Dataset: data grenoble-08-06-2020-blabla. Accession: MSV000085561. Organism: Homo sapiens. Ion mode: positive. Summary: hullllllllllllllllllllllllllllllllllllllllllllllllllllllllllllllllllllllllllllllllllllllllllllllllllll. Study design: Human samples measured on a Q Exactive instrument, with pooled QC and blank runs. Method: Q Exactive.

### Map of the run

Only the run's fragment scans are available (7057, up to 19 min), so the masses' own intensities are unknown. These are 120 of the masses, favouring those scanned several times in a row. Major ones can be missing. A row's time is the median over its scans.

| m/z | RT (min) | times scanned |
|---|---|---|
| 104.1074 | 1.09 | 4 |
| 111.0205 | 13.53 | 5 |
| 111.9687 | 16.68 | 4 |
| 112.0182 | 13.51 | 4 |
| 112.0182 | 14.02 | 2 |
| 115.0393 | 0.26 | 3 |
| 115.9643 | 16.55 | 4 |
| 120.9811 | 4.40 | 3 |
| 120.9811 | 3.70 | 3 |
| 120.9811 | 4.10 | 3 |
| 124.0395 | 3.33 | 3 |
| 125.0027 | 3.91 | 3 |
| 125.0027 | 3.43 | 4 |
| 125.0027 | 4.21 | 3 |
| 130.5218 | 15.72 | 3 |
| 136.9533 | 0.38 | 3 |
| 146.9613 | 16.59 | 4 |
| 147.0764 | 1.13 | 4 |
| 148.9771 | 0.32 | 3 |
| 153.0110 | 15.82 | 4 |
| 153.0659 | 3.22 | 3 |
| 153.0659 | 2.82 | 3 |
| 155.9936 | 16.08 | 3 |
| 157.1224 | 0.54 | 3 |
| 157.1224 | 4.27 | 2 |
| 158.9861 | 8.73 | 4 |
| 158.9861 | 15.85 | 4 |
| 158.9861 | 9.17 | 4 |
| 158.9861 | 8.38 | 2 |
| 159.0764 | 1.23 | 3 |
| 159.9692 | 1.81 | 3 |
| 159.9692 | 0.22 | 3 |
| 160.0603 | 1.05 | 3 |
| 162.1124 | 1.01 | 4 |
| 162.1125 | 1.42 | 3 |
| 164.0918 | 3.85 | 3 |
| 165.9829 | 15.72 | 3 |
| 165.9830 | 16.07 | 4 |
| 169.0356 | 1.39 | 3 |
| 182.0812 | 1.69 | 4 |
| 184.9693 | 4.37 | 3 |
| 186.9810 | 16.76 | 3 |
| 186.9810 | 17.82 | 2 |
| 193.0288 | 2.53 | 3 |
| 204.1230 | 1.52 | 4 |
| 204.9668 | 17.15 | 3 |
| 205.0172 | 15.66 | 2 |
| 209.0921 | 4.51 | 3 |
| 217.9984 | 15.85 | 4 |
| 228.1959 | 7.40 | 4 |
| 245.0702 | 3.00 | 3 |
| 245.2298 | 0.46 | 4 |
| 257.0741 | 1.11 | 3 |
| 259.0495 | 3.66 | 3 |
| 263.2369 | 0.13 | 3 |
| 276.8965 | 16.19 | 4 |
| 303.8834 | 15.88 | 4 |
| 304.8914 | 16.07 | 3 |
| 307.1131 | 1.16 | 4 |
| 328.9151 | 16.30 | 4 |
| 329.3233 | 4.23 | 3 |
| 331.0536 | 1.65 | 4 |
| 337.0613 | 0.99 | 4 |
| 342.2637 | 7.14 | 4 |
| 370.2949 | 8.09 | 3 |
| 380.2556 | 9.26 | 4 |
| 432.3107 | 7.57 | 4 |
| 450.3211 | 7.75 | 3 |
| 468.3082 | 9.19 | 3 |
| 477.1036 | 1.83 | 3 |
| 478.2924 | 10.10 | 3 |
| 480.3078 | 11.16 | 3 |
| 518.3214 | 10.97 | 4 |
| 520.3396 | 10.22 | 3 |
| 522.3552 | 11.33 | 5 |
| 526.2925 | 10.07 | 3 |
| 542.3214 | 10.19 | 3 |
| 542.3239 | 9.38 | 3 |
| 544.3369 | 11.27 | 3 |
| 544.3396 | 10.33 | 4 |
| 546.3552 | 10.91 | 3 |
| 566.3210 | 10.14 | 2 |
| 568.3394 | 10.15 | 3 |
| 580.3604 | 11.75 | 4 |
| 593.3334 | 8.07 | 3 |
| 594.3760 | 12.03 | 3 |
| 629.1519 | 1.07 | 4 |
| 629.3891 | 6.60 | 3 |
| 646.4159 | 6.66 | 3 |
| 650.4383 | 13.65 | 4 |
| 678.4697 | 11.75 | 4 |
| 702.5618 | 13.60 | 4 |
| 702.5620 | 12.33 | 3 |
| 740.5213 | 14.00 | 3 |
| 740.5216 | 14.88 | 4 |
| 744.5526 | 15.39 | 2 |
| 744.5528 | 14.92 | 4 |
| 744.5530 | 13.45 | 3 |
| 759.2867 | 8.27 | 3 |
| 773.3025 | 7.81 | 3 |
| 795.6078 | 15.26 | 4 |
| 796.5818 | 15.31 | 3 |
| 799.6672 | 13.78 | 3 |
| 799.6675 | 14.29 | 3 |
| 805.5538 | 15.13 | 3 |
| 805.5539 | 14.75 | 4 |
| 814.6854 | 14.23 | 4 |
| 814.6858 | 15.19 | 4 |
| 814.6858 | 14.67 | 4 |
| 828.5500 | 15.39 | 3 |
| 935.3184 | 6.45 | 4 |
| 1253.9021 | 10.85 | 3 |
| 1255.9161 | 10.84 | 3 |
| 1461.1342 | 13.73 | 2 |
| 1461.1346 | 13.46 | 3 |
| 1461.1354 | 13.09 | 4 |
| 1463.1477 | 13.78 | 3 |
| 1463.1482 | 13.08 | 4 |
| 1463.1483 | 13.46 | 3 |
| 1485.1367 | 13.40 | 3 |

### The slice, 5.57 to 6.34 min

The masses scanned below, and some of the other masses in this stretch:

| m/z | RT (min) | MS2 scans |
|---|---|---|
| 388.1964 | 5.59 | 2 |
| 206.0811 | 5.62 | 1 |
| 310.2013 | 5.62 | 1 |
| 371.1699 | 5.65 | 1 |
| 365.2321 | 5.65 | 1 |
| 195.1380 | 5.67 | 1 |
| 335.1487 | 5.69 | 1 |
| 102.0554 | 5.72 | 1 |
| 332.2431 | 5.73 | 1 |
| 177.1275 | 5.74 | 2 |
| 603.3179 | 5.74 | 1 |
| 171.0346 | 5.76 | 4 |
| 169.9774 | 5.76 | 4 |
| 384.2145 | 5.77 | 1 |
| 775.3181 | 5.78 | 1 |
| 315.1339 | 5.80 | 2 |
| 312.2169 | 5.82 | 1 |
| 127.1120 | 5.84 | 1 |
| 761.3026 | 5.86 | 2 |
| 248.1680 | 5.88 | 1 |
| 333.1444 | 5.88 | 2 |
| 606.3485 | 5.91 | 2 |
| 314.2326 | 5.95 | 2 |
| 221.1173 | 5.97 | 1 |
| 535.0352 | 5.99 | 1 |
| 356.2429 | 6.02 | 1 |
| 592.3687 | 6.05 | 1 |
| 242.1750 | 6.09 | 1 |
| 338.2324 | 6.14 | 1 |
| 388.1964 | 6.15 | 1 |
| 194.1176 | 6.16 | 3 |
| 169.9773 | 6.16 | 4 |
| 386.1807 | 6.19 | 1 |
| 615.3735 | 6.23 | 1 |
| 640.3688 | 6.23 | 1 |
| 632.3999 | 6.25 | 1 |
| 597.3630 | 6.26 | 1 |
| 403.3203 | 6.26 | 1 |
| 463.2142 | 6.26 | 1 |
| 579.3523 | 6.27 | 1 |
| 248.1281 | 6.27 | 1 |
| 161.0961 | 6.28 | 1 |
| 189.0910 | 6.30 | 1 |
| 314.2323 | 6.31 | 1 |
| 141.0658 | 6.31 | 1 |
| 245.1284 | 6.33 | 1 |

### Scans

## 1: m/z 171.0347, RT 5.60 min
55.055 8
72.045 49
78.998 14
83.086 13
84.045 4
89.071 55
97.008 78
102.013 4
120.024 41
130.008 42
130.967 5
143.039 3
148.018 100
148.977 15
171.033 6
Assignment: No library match. Formula: undetermined.

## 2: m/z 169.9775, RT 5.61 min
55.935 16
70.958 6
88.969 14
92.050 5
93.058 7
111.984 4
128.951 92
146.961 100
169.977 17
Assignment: Likely inorganic or metal-containing ion. Estimated probability 0.80.

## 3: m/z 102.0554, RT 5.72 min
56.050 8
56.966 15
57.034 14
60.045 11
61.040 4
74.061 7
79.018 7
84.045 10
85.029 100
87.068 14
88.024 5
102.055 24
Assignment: C4H8NO2+; most likely C4H7NO2 as [M+H]+. No structure assigned. Estimated probability 0.75.
Possible structures for C4H7NO2 [M+H]+ (probability):
Acetoacetamide, CC(=O)CC(N)=O, p=27%
something else, p=73%
Peak assignments:
102.055 C4H8NO2+ (precursor)
85.029 C4H5O2+ (loss of NH3)
84.045 C4H6NO+ (loss of H2O)
74.061 C3H8NO+ (loss of CO)
60.045 C2H6NO+ (loss of C2H2O)
57.034 C3H5O+ (loss of CH3NO)
56.050 C3H6N+ (loss of CH2O2)

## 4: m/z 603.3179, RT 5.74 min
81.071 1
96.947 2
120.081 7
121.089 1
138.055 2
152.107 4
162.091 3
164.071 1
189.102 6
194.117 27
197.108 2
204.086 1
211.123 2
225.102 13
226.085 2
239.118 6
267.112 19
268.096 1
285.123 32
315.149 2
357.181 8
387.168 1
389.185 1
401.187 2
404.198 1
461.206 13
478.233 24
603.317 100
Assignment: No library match. Formula: undetermined. Low-mass fragments fit 162.091 C10H12NO+, 152.107 C9H14NO+, 138.055 C7H8NO2+, 120.081 C8H10N+.

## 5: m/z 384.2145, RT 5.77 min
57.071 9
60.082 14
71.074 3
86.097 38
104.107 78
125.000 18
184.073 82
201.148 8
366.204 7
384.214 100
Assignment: A weak lead: LPC 8:0, C16H34NO7P, [M+H]+. Estimated probability 0.62.
Peak assignments:
384.214 C16H35NO7P+ (precursor)
201.148 C11H21O3+
184.073 C5H15NO4P+
125.000 C2H6O4P+
104.107 C5H14NO+
86.097 C5H12N+
60.082 C3H10N+
57.071 C4H9+

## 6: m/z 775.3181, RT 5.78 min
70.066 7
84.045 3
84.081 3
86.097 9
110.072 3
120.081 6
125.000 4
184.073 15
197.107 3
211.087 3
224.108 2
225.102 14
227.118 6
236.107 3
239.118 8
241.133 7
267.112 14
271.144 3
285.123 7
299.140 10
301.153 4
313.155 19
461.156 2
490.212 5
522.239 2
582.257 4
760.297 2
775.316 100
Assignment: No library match. Formula: undetermined. Low-mass fragments fit 120.081 C8H10N+, 110.072 C5H8N3+, 86.097 C5H12N+, 84.081 C5H10N+, 84.045 C4H6NO+, 70.066 C4H8N+.

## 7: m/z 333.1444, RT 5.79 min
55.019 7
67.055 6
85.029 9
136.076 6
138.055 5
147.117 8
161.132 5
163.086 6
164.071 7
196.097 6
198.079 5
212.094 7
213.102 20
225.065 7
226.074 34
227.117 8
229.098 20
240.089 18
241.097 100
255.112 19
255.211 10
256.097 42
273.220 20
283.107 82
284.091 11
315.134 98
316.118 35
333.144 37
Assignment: C17H21N2O5+; most likely C17H20N2O5 as [M+H]+. No structure assigned.

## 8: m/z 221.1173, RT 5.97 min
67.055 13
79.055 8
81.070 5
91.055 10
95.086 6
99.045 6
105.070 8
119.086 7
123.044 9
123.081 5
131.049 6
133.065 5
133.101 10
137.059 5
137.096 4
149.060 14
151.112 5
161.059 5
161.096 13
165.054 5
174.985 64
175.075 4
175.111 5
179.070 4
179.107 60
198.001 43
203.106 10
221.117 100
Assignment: The ion is C13H17O3+. Estimated probability 1.00.
Peak assignments:
221.117 C13H17O3+ (precursor)
179.107 C11H15O2+ (loss of C2H2O)
175.075 C11H11O2+ (loss of C2H6O)
161.096 C11H13O+ (loss of C2H4O2)
161.059 C10H9O2+ (loss of C3H8O)
151.112 C10H15O+ (loss of C3H2O2)
149.060 C9H9O2+ (loss of C4H8O)
137.096 C9H13O+ (loss of C4H4O2)
137.059 C8H9O2+ (loss of C5H8O)
133.101 C10H13+ (loss of C3H4O3)
133.065 C9H9O+ (loss of C4H8O2)
131.049 C9H7O+ (loss of C4H10O2)
123.081 C8H11O+ (loss of C5H6O2)
123.044 C7H7O2+ (loss of C6H10O)
119.086 C9H11+
105.070 C8H9+
99.045 C5H7O2+
95.086 C7H11+
91.055 C7H7+
81.070 C6H9+
79.055 C6H7+
67.055 C5H7+

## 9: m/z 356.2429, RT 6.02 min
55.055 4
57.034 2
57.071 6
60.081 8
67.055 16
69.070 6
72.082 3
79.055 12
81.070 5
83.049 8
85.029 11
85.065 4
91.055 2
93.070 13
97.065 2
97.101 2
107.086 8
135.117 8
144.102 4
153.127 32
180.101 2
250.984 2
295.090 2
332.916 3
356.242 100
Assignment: C19H34NO5+; most likely C19H33NO5 as [M+H]+. No structure assigned. Estimated probability 0.89.
Peak assignments:
356.242 C19H34NO5+ (precursor)
153.127 C10H17O+
144.102 C7H14NO2+
135.117 C10H15+
107.086 C8H11+
97.101 C7H13+
97.065 C6H9O+
93.070 C7H9+
91.055 C7H7+
85.065 C5H9O+
85.029 C4H5O2+
83.049 C5H7O+
81.070 C6H9+
79.055 C6H7+
72.082 C4H10N+
69.070 C5H9+
67.055 C5H7+
60.081 C3H10N+
57.071 C4H9+
57.034 C3H5O+
55.055 C4H7+

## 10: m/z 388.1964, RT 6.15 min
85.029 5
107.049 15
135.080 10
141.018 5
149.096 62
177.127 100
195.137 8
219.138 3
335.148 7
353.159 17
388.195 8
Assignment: C18H30NO8+; most likely C18H26O8 as [M+NH4]+. No structure assigned. Estimated probability 0.98.
Peak assignments:
388.195 C18H30NO8+ (precursor)
177.127 C12H17O+
149.096 C10H13O+
141.018 C6H5O4+
135.080 C9H11O+
107.049 C7H7O+
85.029 C4H5O2+

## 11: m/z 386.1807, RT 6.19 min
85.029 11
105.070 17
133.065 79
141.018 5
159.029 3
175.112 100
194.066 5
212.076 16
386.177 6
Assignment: C18H28NO8+; most likely C18H24O8 as [M+NH4]+. No structure assigned. Estimated probability 0.97.
Peak assignments:
194.066 C6H12NO6+
175.112 C12H15O+
141.018 C6H5O4+
133.065 C9H9O+
105.070 C8H9+
85.029 C4H5O2+

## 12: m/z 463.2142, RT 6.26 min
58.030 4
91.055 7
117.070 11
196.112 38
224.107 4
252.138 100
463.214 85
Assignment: The ion is C28H32ClN2O2+.

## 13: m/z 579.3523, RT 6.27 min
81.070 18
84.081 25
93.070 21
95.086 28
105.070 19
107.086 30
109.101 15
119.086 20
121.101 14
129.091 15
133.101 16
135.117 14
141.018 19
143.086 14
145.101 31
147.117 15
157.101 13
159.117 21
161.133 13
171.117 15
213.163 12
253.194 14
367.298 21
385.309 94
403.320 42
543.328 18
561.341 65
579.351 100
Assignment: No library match. Formula: undetermined. Low-mass fragments fit 161.133 C12H17+, 145.101 C11H13+, 143.086 C11H11+, 135.117 C10H15+, 133.101 C10H13+, 129.091 C7H13O2+, 121.101 C9H13+, 119.086 C9H11+, 109.101 C8H13+, 107.086 C8H11+, 105.070 C8H9+, 95.086 C7H11+, 93.070 C7H9+, 84.081 C5H10N+, 81.070 C6H9+.

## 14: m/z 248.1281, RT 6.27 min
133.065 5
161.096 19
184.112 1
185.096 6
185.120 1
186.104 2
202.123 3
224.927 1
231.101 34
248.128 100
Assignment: The ion is C14H18NO3+. Estimated probability 0.99.
Peak assignments:
248.128 C14H18NO3+ (precursor)
231.101 C14H15O3+ (loss of NH3)
202.123 C13H16NO+ (loss of CH2O2)
185.096 C13H13O+ (loss of CH5NO2)
161.096 C11H13O+ (loss of C3H5NO2)
133.065 C9H9O+

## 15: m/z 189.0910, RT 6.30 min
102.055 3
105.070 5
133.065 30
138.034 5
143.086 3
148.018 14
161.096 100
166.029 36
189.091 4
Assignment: The ion is C12H13O2+. Estimated probability 1.00.
Peak assignments:
189.091 C12H13O2+ (precursor)
161.096 C11H13O+ (loss of CO)
133.065 C9H9O+ (loss of C3H4O)
105.070 C8H9+ (loss of C4H4O2)

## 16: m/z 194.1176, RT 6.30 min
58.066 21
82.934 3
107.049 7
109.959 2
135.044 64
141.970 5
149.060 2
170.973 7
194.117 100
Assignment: C11H16NO2+; most likely C11H15NO2 as [M+H]+. No structure assigned. A better scan would help confirm this. Estimated probability 0.72.
Peak assignments:
194.117 C11H16NO2+ (precursor)
135.044 C8H7O2+ (loss of C3H9N)
107.049 C7H7O+ (loss of C4H9NO)
58.066 C3H8N+

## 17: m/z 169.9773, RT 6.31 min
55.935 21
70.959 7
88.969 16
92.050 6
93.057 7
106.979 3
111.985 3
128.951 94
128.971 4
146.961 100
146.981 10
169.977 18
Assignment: Likely inorganic or metal-containing ion. Estimated probability 0.80.

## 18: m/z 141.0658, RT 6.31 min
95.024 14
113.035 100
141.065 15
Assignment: Tentatively ethyl 1H-imidazole-5-carboxylate, CCOC(=O)c1cnc[nH]1 or a related isomer (C6H8N2O2, [M+H]+). Estimated probability 0.60.
Possible structures for C6H8N2O2 [M+H]+ (probability):
ethyl 1H-imidazole-5-carboxylate, CCOC(=O)c1cnc[nH]1, p=31%
something else, p=69%
Peak assignments:
141.065 C6H9N2O2+ (precursor)
113.035 C4H5N2O2+ (loss of C2H4)
95.024 C4H3N2O+ (loss of C2H6O)

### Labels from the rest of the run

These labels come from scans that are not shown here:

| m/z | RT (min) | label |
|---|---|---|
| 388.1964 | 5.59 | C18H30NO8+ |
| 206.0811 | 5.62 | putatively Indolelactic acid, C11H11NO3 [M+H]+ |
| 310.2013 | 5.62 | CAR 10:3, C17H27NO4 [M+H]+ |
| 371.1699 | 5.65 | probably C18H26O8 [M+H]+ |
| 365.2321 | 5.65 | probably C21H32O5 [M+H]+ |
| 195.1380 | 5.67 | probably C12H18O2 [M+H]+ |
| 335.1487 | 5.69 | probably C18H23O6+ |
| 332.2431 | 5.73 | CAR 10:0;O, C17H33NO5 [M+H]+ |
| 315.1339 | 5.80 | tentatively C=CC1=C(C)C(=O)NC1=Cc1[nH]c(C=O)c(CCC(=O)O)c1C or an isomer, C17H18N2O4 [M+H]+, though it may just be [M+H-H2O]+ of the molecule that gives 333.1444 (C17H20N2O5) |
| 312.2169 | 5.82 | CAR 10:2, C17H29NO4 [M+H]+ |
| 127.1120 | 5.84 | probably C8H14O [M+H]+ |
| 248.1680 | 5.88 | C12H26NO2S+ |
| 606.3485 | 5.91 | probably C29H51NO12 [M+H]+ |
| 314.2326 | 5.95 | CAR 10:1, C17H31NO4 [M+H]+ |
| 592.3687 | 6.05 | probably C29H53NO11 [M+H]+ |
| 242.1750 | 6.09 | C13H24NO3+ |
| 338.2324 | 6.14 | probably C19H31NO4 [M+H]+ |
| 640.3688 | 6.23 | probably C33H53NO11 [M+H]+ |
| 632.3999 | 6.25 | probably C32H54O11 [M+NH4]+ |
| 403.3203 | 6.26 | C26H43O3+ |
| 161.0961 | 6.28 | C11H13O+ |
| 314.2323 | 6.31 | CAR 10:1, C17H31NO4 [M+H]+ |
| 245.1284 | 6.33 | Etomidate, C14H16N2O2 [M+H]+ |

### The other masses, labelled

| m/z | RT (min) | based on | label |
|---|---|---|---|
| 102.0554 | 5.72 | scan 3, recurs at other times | probably C4H7NO2 [M+H]+ (perhaps background, or a peak's tail) |
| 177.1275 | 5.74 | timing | probably [M+H-H2O]+ of the molecule that gives 195.1380 (C12H18O2) |
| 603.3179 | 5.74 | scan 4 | unassigned |
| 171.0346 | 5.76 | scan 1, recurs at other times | unassigned (perhaps background, or a peak's tail) |
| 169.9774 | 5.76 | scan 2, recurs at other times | probably an inorganic or metal-containing ion (perhaps background, or a peak's tail) |
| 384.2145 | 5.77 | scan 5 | tentatively LPC 8:0, C16H34NO7P [M+H]+ |
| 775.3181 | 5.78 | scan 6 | unassigned |
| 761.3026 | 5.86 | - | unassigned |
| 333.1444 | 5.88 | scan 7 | probably C17H20N2O5 [M+H]+ |
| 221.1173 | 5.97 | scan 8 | C13H17O3+ |
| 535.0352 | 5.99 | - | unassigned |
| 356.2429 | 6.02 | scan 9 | probably C19H33NO5 [M+H]+ |
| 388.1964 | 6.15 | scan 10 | probably C18H26O8 [M+NH4]+ |
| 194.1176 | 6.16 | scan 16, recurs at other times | probably C11H15NO2 [M+H]+ (perhaps background, or a peak's tail) |
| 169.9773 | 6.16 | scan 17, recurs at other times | probably an inorganic or metal-containing ion (perhaps background, or a peak's tail) |
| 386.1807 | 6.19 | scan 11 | probably C18H24O8 [M+NH4]+ |
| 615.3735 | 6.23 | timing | probably [M+H]+ of the molecule that gives 632.3999 (C32H54O11) |
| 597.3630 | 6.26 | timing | probably [M+H-H2O]+ of the molecule that gives 632.3999 (C32H54O11) |
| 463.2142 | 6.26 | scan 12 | probably C28H32ClN2O2+ |
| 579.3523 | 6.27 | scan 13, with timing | probably [M+H-2H2O]+ of the molecule that gives 632.3999 (C32H54O11) |
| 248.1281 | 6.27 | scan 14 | C14H18NO3+ |
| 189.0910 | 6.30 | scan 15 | C12H13O2+ |
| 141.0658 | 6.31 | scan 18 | tentatively ethyl 1H-imidazole-5-carboxylate or an isomer, C6H8N2O2 [M+H]+ |

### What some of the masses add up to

- At 5.67 min, 2 masses probably come from one molecule, C12H18O2: 195.1380 [M+H]+ and 177.1275 [M+H-H2O]+.
- At 6.25 min, 4 masses probably come from one molecule, C32H54O11: 632.3999 [M+NH4]+, 615.3735 [M+H]+, 597.3630 [M+H-H2O]+ and 579.3523 [M+H-2H2O]+.